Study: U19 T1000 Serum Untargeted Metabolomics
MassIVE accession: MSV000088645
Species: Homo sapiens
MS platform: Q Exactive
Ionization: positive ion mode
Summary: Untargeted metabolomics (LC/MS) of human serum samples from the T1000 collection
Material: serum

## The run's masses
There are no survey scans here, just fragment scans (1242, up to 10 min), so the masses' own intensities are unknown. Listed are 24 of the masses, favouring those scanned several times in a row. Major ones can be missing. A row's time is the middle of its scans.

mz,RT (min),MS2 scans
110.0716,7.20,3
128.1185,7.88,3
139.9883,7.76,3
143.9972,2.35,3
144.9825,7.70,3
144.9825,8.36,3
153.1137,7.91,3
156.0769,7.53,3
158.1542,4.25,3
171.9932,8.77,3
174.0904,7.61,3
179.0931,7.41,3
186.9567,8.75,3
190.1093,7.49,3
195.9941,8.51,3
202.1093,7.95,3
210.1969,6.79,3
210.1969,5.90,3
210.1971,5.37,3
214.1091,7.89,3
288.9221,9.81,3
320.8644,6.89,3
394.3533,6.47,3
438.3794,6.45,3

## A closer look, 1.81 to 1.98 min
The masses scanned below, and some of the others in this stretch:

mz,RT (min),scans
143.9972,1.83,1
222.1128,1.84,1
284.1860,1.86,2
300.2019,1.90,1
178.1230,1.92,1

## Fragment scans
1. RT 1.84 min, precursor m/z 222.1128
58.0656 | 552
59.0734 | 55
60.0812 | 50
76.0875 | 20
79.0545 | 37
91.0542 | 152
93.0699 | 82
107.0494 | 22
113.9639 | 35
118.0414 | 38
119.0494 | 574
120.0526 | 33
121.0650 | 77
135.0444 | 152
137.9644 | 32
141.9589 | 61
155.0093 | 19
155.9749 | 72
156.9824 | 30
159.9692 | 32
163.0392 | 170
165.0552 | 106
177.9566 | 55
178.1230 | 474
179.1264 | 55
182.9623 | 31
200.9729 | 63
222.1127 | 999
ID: Ion formula C12H16NO3+; adduct and structure open. Confidence 1.00.
Peaks: m/z 222.1127 C12H16NO3+ (precursor); m/z 178.1230 C11H16NO+ (loss of CO2); m/z 165.0552 C9H9O3+ (loss of C3H7N); m/z 163.0392 C9H7O3+ (loss of C3H9N); m/z 135.0444 C8H7O2+ (loss of C4H9NO); m/z 121.0650 C8H9O+ (loss of C4H7NO2); m/z 119.0494 C8H7O+ (loss of C4H9NO2); m/z 93.0699 C7H9+ (loss of C5H7NO3); m/z 91.0542 C7H7+ (loss of C5H9NO3); m/z 79.0545 C6H7+ (loss of C6H9NO3); m/z 60.0812 C3H10N+ (loss of C9H6O3); m/z 58.0656 C3H8N+ (loss of C9H8O3)

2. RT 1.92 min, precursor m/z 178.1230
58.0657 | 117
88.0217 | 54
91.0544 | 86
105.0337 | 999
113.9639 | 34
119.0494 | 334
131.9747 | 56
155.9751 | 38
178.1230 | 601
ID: Ion formula C11H16NO+; adduct and structure open. Confidence 1.00.
Peaks: m/z 178.1230 C11H16NO+ (precursor); m/z 119.0494 C8H7O+ (loss of C3H9N); m/z 105.0337 C7H5O+ (loss of C4H11N); m/z 91.0544 C7H7+ (loss of C4H9NO); m/z 58.0657 C3H8N+ (loss of C8H8O)

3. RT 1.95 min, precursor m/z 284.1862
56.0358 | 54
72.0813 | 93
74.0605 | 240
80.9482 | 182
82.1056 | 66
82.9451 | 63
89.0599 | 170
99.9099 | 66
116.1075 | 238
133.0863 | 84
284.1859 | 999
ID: Ion formula C15H26NO4+; adduct and structure open. Confidence 0.97.
Peaks: m/z 284.1859 C15H26NO4+ (precursor); m/z 116.1075 C6H14NO+ (loss of C9H12O3); m/z 74.0605 C3H8NO+; m/z 72.0813 C4H10N+

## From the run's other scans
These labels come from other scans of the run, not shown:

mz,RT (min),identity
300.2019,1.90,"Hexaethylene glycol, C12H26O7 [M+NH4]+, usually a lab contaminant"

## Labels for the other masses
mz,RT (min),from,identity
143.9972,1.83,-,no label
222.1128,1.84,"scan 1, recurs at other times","C12H16NO3+ (perhaps background, or a peak's tail)"
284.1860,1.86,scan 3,C15H26NO4+
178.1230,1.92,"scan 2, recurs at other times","C11H16NO+ (perhaps background, or a peak's tail)"